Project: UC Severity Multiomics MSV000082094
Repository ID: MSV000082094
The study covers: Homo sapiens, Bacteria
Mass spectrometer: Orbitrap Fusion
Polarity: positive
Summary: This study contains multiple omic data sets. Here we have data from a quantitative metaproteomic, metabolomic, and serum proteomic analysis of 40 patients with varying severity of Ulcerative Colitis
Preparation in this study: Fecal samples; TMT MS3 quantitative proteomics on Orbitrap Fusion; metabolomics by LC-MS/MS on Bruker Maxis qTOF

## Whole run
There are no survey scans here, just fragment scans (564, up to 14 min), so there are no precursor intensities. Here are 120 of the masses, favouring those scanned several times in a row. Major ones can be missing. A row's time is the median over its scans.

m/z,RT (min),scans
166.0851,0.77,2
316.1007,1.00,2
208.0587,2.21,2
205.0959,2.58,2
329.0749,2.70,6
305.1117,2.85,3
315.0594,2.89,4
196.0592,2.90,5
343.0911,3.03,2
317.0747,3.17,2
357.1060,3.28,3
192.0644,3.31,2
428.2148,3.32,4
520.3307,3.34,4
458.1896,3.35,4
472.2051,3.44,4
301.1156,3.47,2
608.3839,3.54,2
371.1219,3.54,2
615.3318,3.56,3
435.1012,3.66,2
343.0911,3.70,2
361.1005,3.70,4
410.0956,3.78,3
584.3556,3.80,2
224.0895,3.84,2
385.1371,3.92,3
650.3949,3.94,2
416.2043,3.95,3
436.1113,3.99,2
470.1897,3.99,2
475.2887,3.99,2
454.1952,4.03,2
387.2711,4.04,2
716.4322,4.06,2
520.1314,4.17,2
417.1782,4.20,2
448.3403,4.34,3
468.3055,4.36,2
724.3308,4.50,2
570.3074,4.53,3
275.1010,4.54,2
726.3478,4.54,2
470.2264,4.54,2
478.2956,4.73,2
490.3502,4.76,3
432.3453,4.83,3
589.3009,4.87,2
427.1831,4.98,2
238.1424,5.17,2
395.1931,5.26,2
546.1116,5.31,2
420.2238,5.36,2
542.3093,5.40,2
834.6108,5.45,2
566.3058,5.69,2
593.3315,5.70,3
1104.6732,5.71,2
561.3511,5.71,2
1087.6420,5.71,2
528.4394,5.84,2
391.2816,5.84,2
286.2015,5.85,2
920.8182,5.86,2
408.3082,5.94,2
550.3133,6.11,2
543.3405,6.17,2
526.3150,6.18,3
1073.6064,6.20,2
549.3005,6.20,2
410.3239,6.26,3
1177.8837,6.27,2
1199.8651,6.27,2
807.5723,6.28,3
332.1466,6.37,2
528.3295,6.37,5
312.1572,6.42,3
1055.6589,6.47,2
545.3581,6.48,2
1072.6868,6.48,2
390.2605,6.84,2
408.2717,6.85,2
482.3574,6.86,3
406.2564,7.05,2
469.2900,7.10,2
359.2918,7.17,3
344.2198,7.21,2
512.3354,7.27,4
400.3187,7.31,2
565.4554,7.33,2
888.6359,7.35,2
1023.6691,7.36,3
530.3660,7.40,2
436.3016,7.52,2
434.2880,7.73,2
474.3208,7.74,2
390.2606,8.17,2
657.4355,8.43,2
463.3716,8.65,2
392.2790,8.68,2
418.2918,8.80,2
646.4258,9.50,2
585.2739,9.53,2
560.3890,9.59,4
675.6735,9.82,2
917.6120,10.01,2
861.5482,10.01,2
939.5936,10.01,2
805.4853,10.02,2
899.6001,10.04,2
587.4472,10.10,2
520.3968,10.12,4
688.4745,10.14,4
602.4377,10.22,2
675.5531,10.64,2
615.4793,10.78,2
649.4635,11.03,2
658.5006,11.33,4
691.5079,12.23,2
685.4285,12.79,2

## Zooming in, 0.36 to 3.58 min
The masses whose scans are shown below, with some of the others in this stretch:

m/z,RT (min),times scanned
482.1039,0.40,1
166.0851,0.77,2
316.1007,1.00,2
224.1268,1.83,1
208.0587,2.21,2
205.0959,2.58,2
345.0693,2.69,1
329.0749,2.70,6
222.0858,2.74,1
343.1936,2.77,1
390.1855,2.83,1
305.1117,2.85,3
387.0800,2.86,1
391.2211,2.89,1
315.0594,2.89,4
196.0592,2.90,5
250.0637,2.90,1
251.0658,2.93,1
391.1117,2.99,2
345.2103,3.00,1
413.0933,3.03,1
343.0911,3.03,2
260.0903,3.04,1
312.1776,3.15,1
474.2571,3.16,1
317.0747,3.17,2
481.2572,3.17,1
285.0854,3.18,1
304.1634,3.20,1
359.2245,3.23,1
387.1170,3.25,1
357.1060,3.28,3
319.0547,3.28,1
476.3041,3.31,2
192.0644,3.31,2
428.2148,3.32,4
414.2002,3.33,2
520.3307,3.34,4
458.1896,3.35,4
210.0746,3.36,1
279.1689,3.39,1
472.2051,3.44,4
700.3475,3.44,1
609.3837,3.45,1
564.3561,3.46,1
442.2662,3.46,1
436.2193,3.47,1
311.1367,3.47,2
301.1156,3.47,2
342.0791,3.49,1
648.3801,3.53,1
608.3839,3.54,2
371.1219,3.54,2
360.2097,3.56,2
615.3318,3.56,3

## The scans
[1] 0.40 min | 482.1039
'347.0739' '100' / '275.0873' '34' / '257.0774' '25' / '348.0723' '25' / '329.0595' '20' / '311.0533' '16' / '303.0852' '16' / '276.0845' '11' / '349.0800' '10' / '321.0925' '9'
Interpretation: Formula candidates: C16H24N3O12S+ 0.14. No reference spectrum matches.

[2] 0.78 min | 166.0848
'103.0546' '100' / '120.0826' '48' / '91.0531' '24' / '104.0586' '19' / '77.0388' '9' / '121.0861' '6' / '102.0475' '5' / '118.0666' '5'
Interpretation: The ion is C9H12NO2+. Estimated probability 1.00.
Assigned peaks: 77.0388 = C6H5+ (C3H7NO2 lost); 91.0531 = C7H7+ (C2H5NO2 lost); 103.0546 = C8H7+ (CH5NO2 lost)

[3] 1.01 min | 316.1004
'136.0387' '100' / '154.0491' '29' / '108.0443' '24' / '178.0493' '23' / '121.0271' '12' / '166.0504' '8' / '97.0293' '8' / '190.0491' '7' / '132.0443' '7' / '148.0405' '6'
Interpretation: Likely formula C13H17NO8 ([M+H]+, ion C13H18NO8+). Estimated probability 0.99.
Candidates for C13H17NO8 [M+H]+, with the chance of each: O=C(O)c1cc(NC2OC(CO)C(O)C(O)C2O)ccc1O 18%; O=C(O)c1cccc(O)c1NC1OC(CO)C(O)C(O)C1O (in silico) 4%; not listed 78%
Assigned peaks: 97.0293 = C5H5O2+; 108.0443 = C6H6NO+; 121.0271 = C7H5O2+; 132.0443 = C8H6NO+; 136.0387 = C7H6NO2+; 154.0491 = C7H8NO3+; 166.0504 = C8H8NO3+; 178.0493 = C9H8NO3+; 190.0491 = C10H8NO3+

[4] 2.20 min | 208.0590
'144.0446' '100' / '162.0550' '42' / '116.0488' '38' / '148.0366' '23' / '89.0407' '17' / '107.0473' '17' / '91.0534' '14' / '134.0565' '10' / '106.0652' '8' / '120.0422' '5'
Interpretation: Likely formula C10H9NO4 ([M+H]+, ion C10H10NO4+). Estimated probability 0.94. Class: Indoles and derivatives.
Candidates for C10H9NO4 [M+H]+, with the chance of each: 2-(7-hydroxy-2-oxo-1,3-dihydroindol-3-yl)acetic acid, O=C(O)CC1C(=O)Nc2c(O)cccc21 14%; 2-(6-hydroxy-2-oxo-1,3-dihydroindol-3-yl)acetic acid, O=C(O)CC1C(=O)Nc2cc(O)ccc21 5%; 2-(5-hydroxy-2-oxo-1,3-dihydroindol-3-yl)acetic acid, O=C(O)CC1C(=O)Nc2ccc(O)cc21 (in silico) 3%; not listed 78%
Assigned peaks: 91.0534 = C7H7+; 106.0652 = C7H8N+; 107.0473 = C7H7O+; 116.0488 = C8H6N+ (C2H4O4 lost); 144.0446 = C9H6NO+ (CH2O2 + H2O lost); 162.0550 = C9H8NO2+ (CH2O2 lost)

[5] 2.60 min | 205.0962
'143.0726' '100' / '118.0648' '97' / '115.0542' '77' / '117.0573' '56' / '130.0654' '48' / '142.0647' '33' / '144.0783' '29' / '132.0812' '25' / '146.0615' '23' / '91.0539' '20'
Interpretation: Likely formula C11H12N2O2 ([M+H]+, ion C11H13N2O2+). Estimated probability 0.86. Class: Indoles and derivatives.
Candidates for C11H12N2O2 [M+H]+, with the chance of each: Tryptophan, NC(Cc1c[nH]c2ccccc12)C(=O)O 16%; not listed 84%
Assigned peaks: 91.0539 = C7H7+; 115.0542 = C9H7+ (C2H6N2O2 lost); 118.0648 = C8H8N+ (C3H5NO2 lost); 130.0654 = C9H8N+ (C2H5NO2 lost); 132.0812 = C9H10N+ (C2H3NO2 lost); 142.0647 = C10H8N+ (CH5NO2 lost)

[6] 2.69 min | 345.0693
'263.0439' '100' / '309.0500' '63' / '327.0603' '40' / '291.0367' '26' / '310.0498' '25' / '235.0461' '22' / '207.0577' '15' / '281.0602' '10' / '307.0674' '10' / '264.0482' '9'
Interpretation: Likely formula C16H12N2O7 ([M+H]+, ion C16H13N2O7+). Estimated probability 0.93.
Assigned peaks: 309.0500 = C16H9N2O5+ (2 H2O lost); 327.0603 = C16H11N2O6+ (H2O lost)

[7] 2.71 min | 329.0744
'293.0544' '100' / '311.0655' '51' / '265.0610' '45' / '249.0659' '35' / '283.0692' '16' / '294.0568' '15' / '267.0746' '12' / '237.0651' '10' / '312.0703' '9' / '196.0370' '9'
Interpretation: Likely formula C16H12N2O6 ([M+H]+, ion C16H13N2O6+). Estimated probability 0.97.
Candidates for C16H12N2O6 [M+H]+, with the chance of each: Actinocin, Cc1c2oc3c(C)ccc(C(=O)O)c3nc-2c(C(=O)O)c(N)c1=O 11%; not listed 89%
Assigned peaks: 237.0651 = C14H9N2O2+ (C2H4O4 lost); 249.0659 = C15H9N2O2+ (CH4O4 lost); 265.0610 = C15H9N2O3+ (CH2O2 + H2O lost); 267.0746 = C15H11N2O3+ (CH2O3 lost); 283.0692 = C15H11N2O4+ (CH2O2 lost); 293.0544 = C16H9N2O4+ (2 H2O lost); 311.0655 = C16H11N2O5+ (H2O lost)

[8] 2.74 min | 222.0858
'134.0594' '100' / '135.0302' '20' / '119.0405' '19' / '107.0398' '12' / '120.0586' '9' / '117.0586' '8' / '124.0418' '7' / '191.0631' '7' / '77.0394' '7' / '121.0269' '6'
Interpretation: Formula candidates: C10H12N3O3+ 0.40. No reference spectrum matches.

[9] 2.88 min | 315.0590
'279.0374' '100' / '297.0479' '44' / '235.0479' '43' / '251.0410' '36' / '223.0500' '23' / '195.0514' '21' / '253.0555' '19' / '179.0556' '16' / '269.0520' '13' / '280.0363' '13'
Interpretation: Likely formula C15H10N2O6 ([M+H]+, ion C15H11N2O6+). Estimated probability 0.95.
Assigned peaks: 223.0500 = C13H7N2O2+ (C2H4O4 lost); 269.0520 = C14H9N2O4+ (CH2O2 lost); 297.0479 = C15H9N2O5+ (H2O lost)

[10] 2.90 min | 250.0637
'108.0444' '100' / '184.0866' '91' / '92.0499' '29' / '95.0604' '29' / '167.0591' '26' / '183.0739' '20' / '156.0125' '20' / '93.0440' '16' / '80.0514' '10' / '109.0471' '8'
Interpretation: Level 3: C11H11N3O2S | [M+H]+ | Sulfapyridine or isomer | c1cc(N)ccc1S(=O)(=O)Nc1ccccn1. Class: Benzene and substituted derivatives.
Assigned peaks: 92.0499 = C6H6N+; 93.0440 = C5H5N2+; 95.0604 = C5H7N2+; 108.0444 = C6H6NO+; 167.0591 = C11H7N2+; 184.0866 = C11H10N3+ (H2O2S lost)

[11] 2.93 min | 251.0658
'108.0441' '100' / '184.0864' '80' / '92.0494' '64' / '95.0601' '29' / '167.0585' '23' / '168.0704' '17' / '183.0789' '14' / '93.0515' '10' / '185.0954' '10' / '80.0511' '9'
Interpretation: [M+H]+ of C11H11N3O2S, probably Sulfapyridine, Nc1ccc(S(=O)(=O)Nc2ccccn2)cc1. Estimated probability 0.90. Class: Benzene and substituted derivatives. The selected precursor is its M+1 isotope peak.

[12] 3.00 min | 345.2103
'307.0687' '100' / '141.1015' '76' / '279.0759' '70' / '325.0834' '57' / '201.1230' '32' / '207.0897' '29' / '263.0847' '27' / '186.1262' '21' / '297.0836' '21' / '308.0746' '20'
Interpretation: No confident formula. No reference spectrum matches.

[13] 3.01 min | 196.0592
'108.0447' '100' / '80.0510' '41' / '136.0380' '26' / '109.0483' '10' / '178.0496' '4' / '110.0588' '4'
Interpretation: The ion is C9H10NO4+. Estimated probability 1.00. Class: Benzene and substituted derivatives.
Assigned peaks: 108.0447 = C6H6NO+ (C3H4O3 lost); 136.0380 = C7H6NO2+ (C2H4O2 lost); 178.0496 = C9H8NO3+ (H2O lost)

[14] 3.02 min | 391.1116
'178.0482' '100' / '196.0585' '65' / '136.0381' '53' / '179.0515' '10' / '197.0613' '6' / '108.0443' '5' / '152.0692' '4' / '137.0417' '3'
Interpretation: The ion is C18H19N2O8+. Estimated probability 1.00. Class: Benzene and substituted derivatives.
Assigned peaks: 108.0443 = C6H6NO+; 136.0381 = C7H6NO2+; 178.0482 = C9H8NO3+; 196.0585 = C9H10NO4+

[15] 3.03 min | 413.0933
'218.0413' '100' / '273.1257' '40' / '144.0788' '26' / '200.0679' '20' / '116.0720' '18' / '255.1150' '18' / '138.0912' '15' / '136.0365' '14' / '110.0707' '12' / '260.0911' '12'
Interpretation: [2M+Na]+ of C9H9NO4, probably N-Acetyl Mesalazine, CC(=O)Nc1ccc(O)c(C(=O)O)c1. Estimated probability 0.80. Class: Benzene and substituted derivatives. This ion alone may not settle the call.
Assigned peaks: 136.0365 = C5H7NNaO2+; 138.0912 = C8H12NO+; 218.0413 = C9H9NNaO4+; 260.0911 = C14H14NO4+

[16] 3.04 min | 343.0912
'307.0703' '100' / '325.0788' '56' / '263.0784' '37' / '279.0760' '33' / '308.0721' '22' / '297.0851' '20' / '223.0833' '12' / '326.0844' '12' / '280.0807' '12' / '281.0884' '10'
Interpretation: Likely formula C17H14N2O6 ([M+H]+, ion C17H15N2O6+). Estimated probability 0.82.
Assigned peaks: 279.0760 = C16H11N2O3+ (CH2O2 + H2O lost); 297.0851 = C16H13N2O4+ (CH2O2 lost); 307.0703 = C17H11N2O4+ (2 H2O lost); 325.0788 = C17H13N2O5+ (H2O lost)

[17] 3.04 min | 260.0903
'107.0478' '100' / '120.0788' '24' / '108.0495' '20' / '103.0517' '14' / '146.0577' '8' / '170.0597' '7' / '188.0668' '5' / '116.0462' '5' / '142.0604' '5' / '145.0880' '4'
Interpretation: Likely formula C14H13NO4 ([M+H]+, ion C14H14NO4+). Estimated probability 0.91.
Candidates for C14H13NO4 [M+H]+, with the chance of each: O=C(O)c1ccc(O)c(NCc2ccccc2O)c1 11%; not listed 89%
Assigned peaks: 107.0478 = C7H7O+; 120.0788 = C8H10N+; 170.0597 = C11H8NO+ (C3H6O3 lost)

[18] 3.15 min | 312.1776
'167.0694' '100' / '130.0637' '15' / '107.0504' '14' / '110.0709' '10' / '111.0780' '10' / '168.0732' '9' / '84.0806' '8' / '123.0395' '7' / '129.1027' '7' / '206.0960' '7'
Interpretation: Tentative composition C16H26NO5+. Estimated probability 0.52.
Assigned peaks: 84.0806 = C5H10N+; 130.0637 = C9H8N+; 167.0694 = C9H11O3+

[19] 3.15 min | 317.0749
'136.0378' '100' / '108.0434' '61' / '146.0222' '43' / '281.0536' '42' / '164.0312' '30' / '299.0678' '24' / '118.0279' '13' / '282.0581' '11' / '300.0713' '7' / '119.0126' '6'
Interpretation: Likely formula C15H12N2O6 ([M+H]+, ion C15H13N2O6+). Estimated probability 0.84. Class: Benzene and substituted derivatives.
Assigned peaks: 108.0434 = C6H6NO+; 118.0279 = C7H4NO+; 136.0378 = C7H6NO2+; 281.0536 = C15H9N2O4+ (2 H2O lost); 299.0678 = C15H11N2O5+ (H2O lost)

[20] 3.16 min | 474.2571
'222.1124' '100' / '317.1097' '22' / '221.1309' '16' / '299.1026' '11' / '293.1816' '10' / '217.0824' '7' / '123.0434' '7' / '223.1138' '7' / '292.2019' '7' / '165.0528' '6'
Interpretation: [M+H]+ of C25H35N3O6; a weak lead is Di-dihydrocaffeoyl spermidine, O=C(CCc1ccc(O)c(O)c1)NCCCCNCCCNC(=O)CCc1ccc(O)c(O)c1 or something close to it. Estimated probability 0.51.
Candidates for C25H35N3O6 [M+H]+, with the chance of each: Di-dihydrocaffeoyl spermidine, O=C(CCc1ccc(O)c(O)c1)NCCCCNCCCNC(=O)CCc1ccc(O)c(O)c1 37%; NCCCCN(CCCNC(=O)CCc1ccc(O)c(O)c1)C(=O)CCc1ccc(O)c(O)c1 6%; not listed 57%
Assigned peaks: 123.0434 = C7H7O2+; 217.0824 = C8H13N2O5+; 221.1309 = C17H17+; 222.1124 = C12H16NO3+; 292.2019 = C16H26N3O2+; 299.1026 = C16H15N2O4+; 317.1097 = C16H17N2O5+

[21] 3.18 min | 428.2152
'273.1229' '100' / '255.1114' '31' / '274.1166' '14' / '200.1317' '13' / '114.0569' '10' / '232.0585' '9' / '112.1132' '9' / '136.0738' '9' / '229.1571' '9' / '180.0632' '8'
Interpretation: Likely formula C23H29N3O5 ([M+H]+, ion C23H30N3O5+). A better scan would help confirm this. Estimated probability 0.71.
Assigned peaks: 112.1132 = C7H14N+; 136.0738 = C8H10NO+; 180.0632 = C9H10NO3+; 229.1571 = C16H21O+; 232.0585 = C12H10NO4+; 255.1114 = C15H15N2O2+; 273.1229 = C15H17N2O3+; 274.1166 = C14H16N3O3+

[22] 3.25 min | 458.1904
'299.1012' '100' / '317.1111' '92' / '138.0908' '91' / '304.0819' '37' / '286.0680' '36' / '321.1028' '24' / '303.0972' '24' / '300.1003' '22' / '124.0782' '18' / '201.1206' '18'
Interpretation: Tentative composition C23H28N3O7+. Estimated probability 0.82.
Assigned peaks: 138.0908 = C8H12NO+; 201.1206 = C9H17N2O3+; 299.1012 = C16H15N2O4+; 300.1003 = C20H14NO2+; 303.0972 = C15H15N2O5+; 304.0819 = C15H14NO6+; 317.1111 = C16H17N2O5+

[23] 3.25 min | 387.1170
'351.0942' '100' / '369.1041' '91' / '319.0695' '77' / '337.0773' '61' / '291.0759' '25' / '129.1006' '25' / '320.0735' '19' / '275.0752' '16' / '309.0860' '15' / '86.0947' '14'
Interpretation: Losses from the precursor: 2 H2O to 351.0942. Formula candidates: C19H19N2O7+ 0.88. If right, neutral C19H18N2O7, [M+H]+. Assuming C19H19N2O7+: peaks explained: 369.1041 C19H17N2O6+, 351.0942 C19H15N2O5+, 337.0773 C18H13N2O5+, 319.0695 C18H11N2O4+, 309.0860 C17H13N2O4+, 291.0759 C17H11N2O3+, 86.0947 C5H12N+. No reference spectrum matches.

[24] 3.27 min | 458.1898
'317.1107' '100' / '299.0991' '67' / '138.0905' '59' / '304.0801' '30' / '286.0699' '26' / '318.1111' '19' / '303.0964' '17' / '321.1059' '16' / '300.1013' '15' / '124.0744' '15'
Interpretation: Tentative composition C23H28N3O7+. Estimated probability 0.82.
Assigned peaks: 124.0744 = C7H10NO+; 138.0905 = C8H12NO+; 286.0699 = C15H12NO5+; 303.0964 = C15H15N2O5+; 304.0801 = C15H14NO6+; 317.1107 = C16H17N2O5+; 321.1059 = C15H17N2O6+

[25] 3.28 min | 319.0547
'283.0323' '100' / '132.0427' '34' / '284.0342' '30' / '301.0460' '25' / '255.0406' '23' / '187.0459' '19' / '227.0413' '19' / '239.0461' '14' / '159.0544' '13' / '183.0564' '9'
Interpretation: Tentative composition C14H11N2O7+. A better scan would help confirm this. Estimated probability 0.71.
Assigned peaks: 132.0427 = C8H6NO+; 159.0544 = C9H7N2O+; 239.0461 = C13H7N2O3+ (CH4O4 lost); 255.0406 = C13H7N2O4+ (CH2O2 + H2O lost); 301.0460 = C14H9N2O6+ (H2O lost)

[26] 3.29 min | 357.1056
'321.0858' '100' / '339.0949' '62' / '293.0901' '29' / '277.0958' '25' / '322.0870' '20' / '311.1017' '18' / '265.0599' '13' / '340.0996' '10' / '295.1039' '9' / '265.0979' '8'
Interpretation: Likely formula C18H16N2O6 ([M+H]+, ion C18H17N2O6+). Estimated probability 0.95.
Candidates for C18H16N2O6 [M+H]+, with the chance of each: minocromil, CCCc1c2nc(C(=O)O)cc(NC)c2cc2c(=O)cc(C(=O)O)oc12 6%; CC1(C)C=Cc2cc(-c3c(C(=O)O)c(N)[nH]c(=O)c3C(=O)O)ccc2O1 3%; CCCCc1cc2c(=O)cc(C(=O)O)[nH]c2c2c(=O)cc(C(=O)O)[nH]c12 3%; not listed 88%
Assigned peaks: 265.0599 = C15H9N2O3+ (C3H8O3 lost); 265.0979 = C16H13N2O2+ (C2H4O4 lost); 277.0958 = C17H13N2O2+ (CH4O4 lost); 293.0901 = C17H13N2O3+ (CH2O2 + H2O lost); 311.1017 = C17H15N2O4+ (CH2O2 lost); 321.0858 = C18H13N2O4+ (2 H2O lost); 339.0949 = C18H15N2O5+ (H2O lost)

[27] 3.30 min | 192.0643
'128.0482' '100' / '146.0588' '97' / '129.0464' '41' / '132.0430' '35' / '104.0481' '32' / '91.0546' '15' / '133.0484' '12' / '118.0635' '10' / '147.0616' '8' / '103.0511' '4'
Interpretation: Putatively (2-oxo-2,3-dihydro-1H-indol-3-yl)acetic acid (C10H9NO3, [M+H]+): O=C(O)CC1C(=O)Nc2ccccc21 Alternative with the same formula: 2-oxo-1,2,3,4-tetrahydroquinoline-4-carboxylic acid (O=C1CC(C(=O)O)c2ccccc2N1). Class: Indoles and derivatives.
Assigned peaks: 91.0546 = C7H7+; 104.0481 = C7H6N+ (C3H4O3 lost); 118.0635 = C8H8N+ (C2H2O3 lost); 128.0482 = C9H6N+ (CH2O2 + H2O lost); 132.0430 = C8H6NO+ (C2H4O2 lost); 146.0588 = C9H8NO+ (CH2O2 lost)

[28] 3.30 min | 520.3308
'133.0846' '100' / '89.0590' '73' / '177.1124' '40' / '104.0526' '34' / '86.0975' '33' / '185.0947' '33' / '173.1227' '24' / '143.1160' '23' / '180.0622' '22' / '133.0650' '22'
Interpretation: Tentative composition C22H50NO12+. Estimated probability 0.76.
Assigned peaks: 89.0590 = C4H9O2+; 133.0650 = C9H9O+; 133.0846 = C6H13O3+; 177.1124 = C8H17O4+; 185.0947 = C13H13O+

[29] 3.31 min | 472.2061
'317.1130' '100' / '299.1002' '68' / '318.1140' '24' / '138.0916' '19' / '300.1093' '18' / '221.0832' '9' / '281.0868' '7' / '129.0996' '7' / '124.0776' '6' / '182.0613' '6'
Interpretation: Tentative composition C24H30N3O7+. Estimated probability 0.51.
Assigned peaks: 138.0916 = C8H12NO+; 299.1002 = C16H15N2O4+

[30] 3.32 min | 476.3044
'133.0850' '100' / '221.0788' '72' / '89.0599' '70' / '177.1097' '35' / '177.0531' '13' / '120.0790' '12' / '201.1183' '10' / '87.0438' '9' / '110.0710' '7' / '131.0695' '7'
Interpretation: [M+NH4]+ of C20H42O11, probably decaethylene glycol, OCCOCCOCCOCCOCCOCCOCCOCCOCCOCCO. Estimated probability 0.81. Class: Organooxygen compounds.
Candidates for C20H42O11 [M+NH4]+, with the chance of each: decaethylene glycol, OCCOCCOCCOCCOCCOCCOCCOCCOCCOCCO 81%; not listed 19%
Assigned peaks: 87.0438 = C4H7O2+; 89.0599 = C4H9O2+ (piece *CCOCCO); 131.0695 = C6H11O3+; 133.0850 = C6H13O3+ (piece *CCOCCOCCO); 177.0531 = C10H9O3+; 177.1097 = C8H17O4+ (piece *CCOCCOCCOCCO); 221.0788 = C12H13O4+

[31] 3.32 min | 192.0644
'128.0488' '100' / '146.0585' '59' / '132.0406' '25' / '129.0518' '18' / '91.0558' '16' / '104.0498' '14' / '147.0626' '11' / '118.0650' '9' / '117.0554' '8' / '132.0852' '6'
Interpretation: [M+H]+ of C10H9NO3, probably (2-oxo-2,3-dihydro-1H-indol-3-yl)acetic acid, O=C(O)CC1C(O)=Nc2ccccc21. Estimated probability 0.86. Class: Indoles and derivatives.
Candidates for C10H9NO3 [M+H]+, with the chance of each: (2-oxo-2,3-dihydro-1H-indol-3-yl)acetic acid, O=C(O)CC1C(O)=Nc2ccccc21 86%; not listed 14%
Assigned peaks: 104.0498 = C7H6N+ (C3H4O3 lost); 118.0650 = C8H8N+ (C2H2O3 lost); 128.0488 = C9H6N+ (CH2O2 + H2O lost); 146.0585 = C9H8NO+ (CH2O2 lost)

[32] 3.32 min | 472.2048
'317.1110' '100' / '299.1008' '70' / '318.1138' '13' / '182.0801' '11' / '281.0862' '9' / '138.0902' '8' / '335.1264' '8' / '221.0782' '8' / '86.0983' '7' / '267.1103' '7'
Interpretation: Tentative composition C24H30N3O7+. Estimated probability 0.51.
Assigned peaks: 138.0902 = C8H12NO+; 182.0801 = C9H12NO3+; 267.1103 = C16H15N2O2+; 299.1008 = C16H15N2O4+; 317.1110 = C16H17N2O5+; 335.1264 = C21H19O4+

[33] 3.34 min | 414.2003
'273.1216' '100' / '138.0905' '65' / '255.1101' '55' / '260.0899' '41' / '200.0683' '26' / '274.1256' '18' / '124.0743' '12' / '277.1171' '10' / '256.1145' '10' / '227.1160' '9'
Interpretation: Tentative composition C22H28N3O5+. A better scan would help confirm this. Estimated probability 0.70.
Assigned peaks: 124.0743 = C7H10NO+; 138.0905 = C8H12NO+; 200.0683 = C12H10NO2+; 227.1160 = C14H15N2O+; 255.1101 = C15H15N2O2+; 260.0899 = C14H14NO4+; 273.1216 = C15H17N2O3+; 277.1171 = C14H17N2O4+

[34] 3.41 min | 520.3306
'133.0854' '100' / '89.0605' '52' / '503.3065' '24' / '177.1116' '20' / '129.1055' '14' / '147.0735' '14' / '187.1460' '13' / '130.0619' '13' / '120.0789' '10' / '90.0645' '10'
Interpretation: [M+NH4]+ of C22H46O12, probably undecaethylene glycol, OCCOCCOCCOCCOCCOCCOCCOCCOCCOCCOCCO. Estimated probability 0.85. Class: Organooxygen compounds.
Candidates for C22H46O12 [M+NH4]+, with the chance of each: undecaethylene glycol, OCCOCCOCCOCCOCCOCCOCCOCCOCCOCCOCCO 85%; not listed 15%
Assigned peaks: 89.0605 = C4H9O2+ (piece *CCOCCO); 133.0854 = C6H13O3+ (piece *CCOCCOCCO); 177.1116 = C8H17O4+ (piece *CCOCCOCCOCCO); 187.1460 = C14H19+; 503.3065 = C22H47O12+ (NH3 lost)

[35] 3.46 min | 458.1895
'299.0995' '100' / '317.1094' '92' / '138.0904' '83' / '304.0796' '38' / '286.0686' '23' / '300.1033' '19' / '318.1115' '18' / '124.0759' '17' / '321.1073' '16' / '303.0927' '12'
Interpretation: Tentative composition C23H28N3O7+. Estimated probability 0.82.
Assigned peaks: 124.0759 = C7H10NO+; 138.0904 = C8H12NO+; 299.0995 = C16H15N2O4+; 304.0796 = C15H14NO6+; 317.1094 = C16H17N2O5+; 321.1073 = C15H17N2O6+

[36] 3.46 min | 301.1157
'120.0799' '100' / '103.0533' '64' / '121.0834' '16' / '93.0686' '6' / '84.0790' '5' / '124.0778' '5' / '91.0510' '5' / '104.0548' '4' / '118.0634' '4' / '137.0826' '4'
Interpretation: Tentative composition C16H17N2O4+. Estimated probability 0.65.
Candidates for C16H16N2O4 [M+H]+, with the chance of each: NC(Cc1ccccc1)C(=O)Nc1ccc(O)c(C(=O)O)c1 (in silico) 15%; not listed 85%
Assigned peaks: 84.0790 = C5H10N+; 91.0510 = C2H7N2O2+; 93.0686 = C7H9+; 103.0533 = C8H7+; 118.0634 = C8H8N+; 120.0799 = C8H10N+

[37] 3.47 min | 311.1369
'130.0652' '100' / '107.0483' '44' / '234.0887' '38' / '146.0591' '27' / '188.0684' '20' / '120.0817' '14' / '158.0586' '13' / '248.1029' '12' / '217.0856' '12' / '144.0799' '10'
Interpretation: [M+H]+ of C18H18N2O3; a weak lead is O=C(O)C(Cc1c[nH]c2ccccc12)NCc1ccc(O)cc1 or something close to it. Estimated probability 0.51.
Candidates for C18H18N2O3 [M+H]+, with the chance of each: O=C(O)C(Cc1c[nH]c2ccccc12)NCc1ccc(O)cc1 28%; O=C(O)C(Cc1c[nH]c2ccccc12)NCc1ccccc1O 4%; not listed 68%
Assigned peaks: 107.0483 = C7H7O+; 120.0817 = C8H10N+; 130.0652 = C9H8N+; 144.0799 = C10H10N+; 146.0591 = C9H8NO+; 158.0586 = C10H8NO+; 188.0684 = C11H10NO2+; 217.0856 = C13H13O3+ (C5H6N2 lost); 234.0887 = C16H12NO+ (C2H7NO2 lost)

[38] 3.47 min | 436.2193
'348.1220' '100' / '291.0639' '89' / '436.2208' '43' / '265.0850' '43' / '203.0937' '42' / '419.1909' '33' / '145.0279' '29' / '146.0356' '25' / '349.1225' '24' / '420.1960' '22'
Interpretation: Likely formula C25H29N3O4 ([M+H]+, ion C25H30N3O4+). Estimated probability 0.93.
Candidates for C25H29N3O4 [M+H]+, with the chance of each: Cadabicine, O=C1C=Cc2ccc(O)c(c2)Oc2ccc(cc2)C=CC(=O)NCCCNCCCCN1 28%; O=C1C=Cc2ccc(cc2)Oc2cc(ccc2O)C=CC(=O)NCCCNCCCCN1 (in silico) 8%; not listed 64%
Assigned peaks: 145.0279 = C9H5O2+; 265.0850 = C17H13O3+; 291.0639 = C18H11O4+; 348.1220 = C21H18NO4+ (C4H12N2 lost); 419.1909 = C25H27N2O4+ (NH3 lost); 436.2208 = precursor

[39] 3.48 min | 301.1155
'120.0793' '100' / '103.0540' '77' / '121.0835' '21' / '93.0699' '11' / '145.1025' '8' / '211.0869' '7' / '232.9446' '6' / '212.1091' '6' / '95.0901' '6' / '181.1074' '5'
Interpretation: Likely formula C16H16N2O4 ([M+H]+, ion C16H17N2O4+). A better scan would help confirm this. Estimated probability 0.80.
Assigned peaks: 93.0699 = C7H9+; 103.0540 = C8H7+; 120.0793 = C8H10N+; 211.0869 = C13H11N2O+ (C3H6O3 lost)

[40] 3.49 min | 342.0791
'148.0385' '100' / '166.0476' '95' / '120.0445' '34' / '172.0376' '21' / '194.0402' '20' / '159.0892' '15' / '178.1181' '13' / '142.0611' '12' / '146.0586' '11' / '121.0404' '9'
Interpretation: Losses from the precursor: C6H8O6 to 166.0476. No confident formula. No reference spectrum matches.

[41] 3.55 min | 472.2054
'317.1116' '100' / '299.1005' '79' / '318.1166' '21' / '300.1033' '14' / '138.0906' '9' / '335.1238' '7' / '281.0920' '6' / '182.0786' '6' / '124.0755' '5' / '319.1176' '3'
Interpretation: Tentative composition C24H30N3O7+. Estimated probability 0.51.
Assigned peaks: 124.0755 = C7H10NO+; 138.0906 = C8H12NO+; 281.0920 = C16H13N2O3+; 299.1005 = C16H15N2O4+; 317.1116 = C16H17N2O5+

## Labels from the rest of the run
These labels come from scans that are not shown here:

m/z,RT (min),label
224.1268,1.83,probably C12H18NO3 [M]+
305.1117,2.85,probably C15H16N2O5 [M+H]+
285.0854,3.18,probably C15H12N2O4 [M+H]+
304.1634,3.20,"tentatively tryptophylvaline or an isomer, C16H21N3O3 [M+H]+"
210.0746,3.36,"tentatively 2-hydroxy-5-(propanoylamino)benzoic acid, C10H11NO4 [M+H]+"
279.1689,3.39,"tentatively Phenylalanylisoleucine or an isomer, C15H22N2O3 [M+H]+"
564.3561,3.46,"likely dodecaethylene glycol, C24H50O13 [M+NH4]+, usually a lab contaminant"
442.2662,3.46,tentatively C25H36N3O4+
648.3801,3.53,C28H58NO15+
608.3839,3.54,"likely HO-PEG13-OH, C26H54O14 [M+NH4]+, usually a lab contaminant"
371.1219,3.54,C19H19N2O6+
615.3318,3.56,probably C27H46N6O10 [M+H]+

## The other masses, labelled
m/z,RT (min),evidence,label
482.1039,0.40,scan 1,no label
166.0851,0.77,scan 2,C9H12NO2+
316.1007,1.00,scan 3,probably C13H17NO8 [M+H]+
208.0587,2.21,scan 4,probably C10H9NO4 [M+H]+
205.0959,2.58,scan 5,probably C11H12N2O2 [M+H]+
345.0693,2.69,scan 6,probably C16H12N2O7 [M+H]+
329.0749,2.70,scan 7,probably C16H12N2O6 [M+H]+
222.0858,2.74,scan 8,no label
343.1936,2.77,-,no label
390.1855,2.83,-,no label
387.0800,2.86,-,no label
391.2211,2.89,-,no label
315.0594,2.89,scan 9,probably C15H10N2O6 [M+H]+
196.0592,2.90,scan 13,C9H10NO4+
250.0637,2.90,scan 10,"tentatively Sulfapyridine or an isomer, C11H11N3O2S [M+H]+, often an added standard"
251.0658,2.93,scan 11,perhaps an isotope peak of C11H12N3O2S+
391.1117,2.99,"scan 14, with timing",probably [2M+H]+ of the molecule that gives 413.0933 (likely N-Acetyl Mesalazine)
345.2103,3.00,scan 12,no label
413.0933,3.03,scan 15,"likely N-Acetyl Mesalazine, C9H9NO4 [2M+Na]+"
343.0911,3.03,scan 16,probably C17H14N2O6 [M+H]+
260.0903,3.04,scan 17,probably C14H13NO4 [M+H]+
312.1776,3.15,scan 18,tentatively C16H26NO5+
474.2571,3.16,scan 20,"tentatively Di-dihydrocaffeoyl spermidine or an isomer, C25H35N3O6 [M+H]+"
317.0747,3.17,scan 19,probably C15H12N2O6 [M+H]+
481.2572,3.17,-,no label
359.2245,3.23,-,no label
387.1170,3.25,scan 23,no label
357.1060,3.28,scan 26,probably C18H16N2O6 [M+H]+
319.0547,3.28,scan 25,tentatively C14H11N2O7+
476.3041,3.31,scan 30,"likely decaethylene glycol, C20H42O11 [M+NH4]+, usually a lab contaminant"
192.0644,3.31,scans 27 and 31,"putatively (2-oxo-2,3-dihydro-1H-indol-3-yl)acetic acid or an isomer, C10H9NO3 [M+H]+"
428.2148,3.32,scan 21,probably C23H29N3O5 [M+H]+
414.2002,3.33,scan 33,tentatively C22H28N3O5+
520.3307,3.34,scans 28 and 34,"likely undecaethylene glycol, C22H46O12 [M+NH4]+, usually a lab contaminant"
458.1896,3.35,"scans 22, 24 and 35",tentatively C23H28N3O7+
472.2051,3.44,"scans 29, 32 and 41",tentatively C24H30N3O7+
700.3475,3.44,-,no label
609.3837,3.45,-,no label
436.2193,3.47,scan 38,probably C25H29N3O4 [M+H]+
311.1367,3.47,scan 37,"tentatively O=C(O)C(Cc1c[nH]c2ccccc12)NCc1ccc(O)cc1 or an isomer, C18H18N2O3 [M+H]+"
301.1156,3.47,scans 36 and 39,probably C16H16N2O4 [M+H]+
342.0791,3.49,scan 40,no label
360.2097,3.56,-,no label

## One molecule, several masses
- At 3.03 min, 2 masses probably come from one molecule, likely N-Acetyl Mesalazine (C9H9NO4): 413.0933 [2M+Na]+ and 391.1117 [2M+H]+.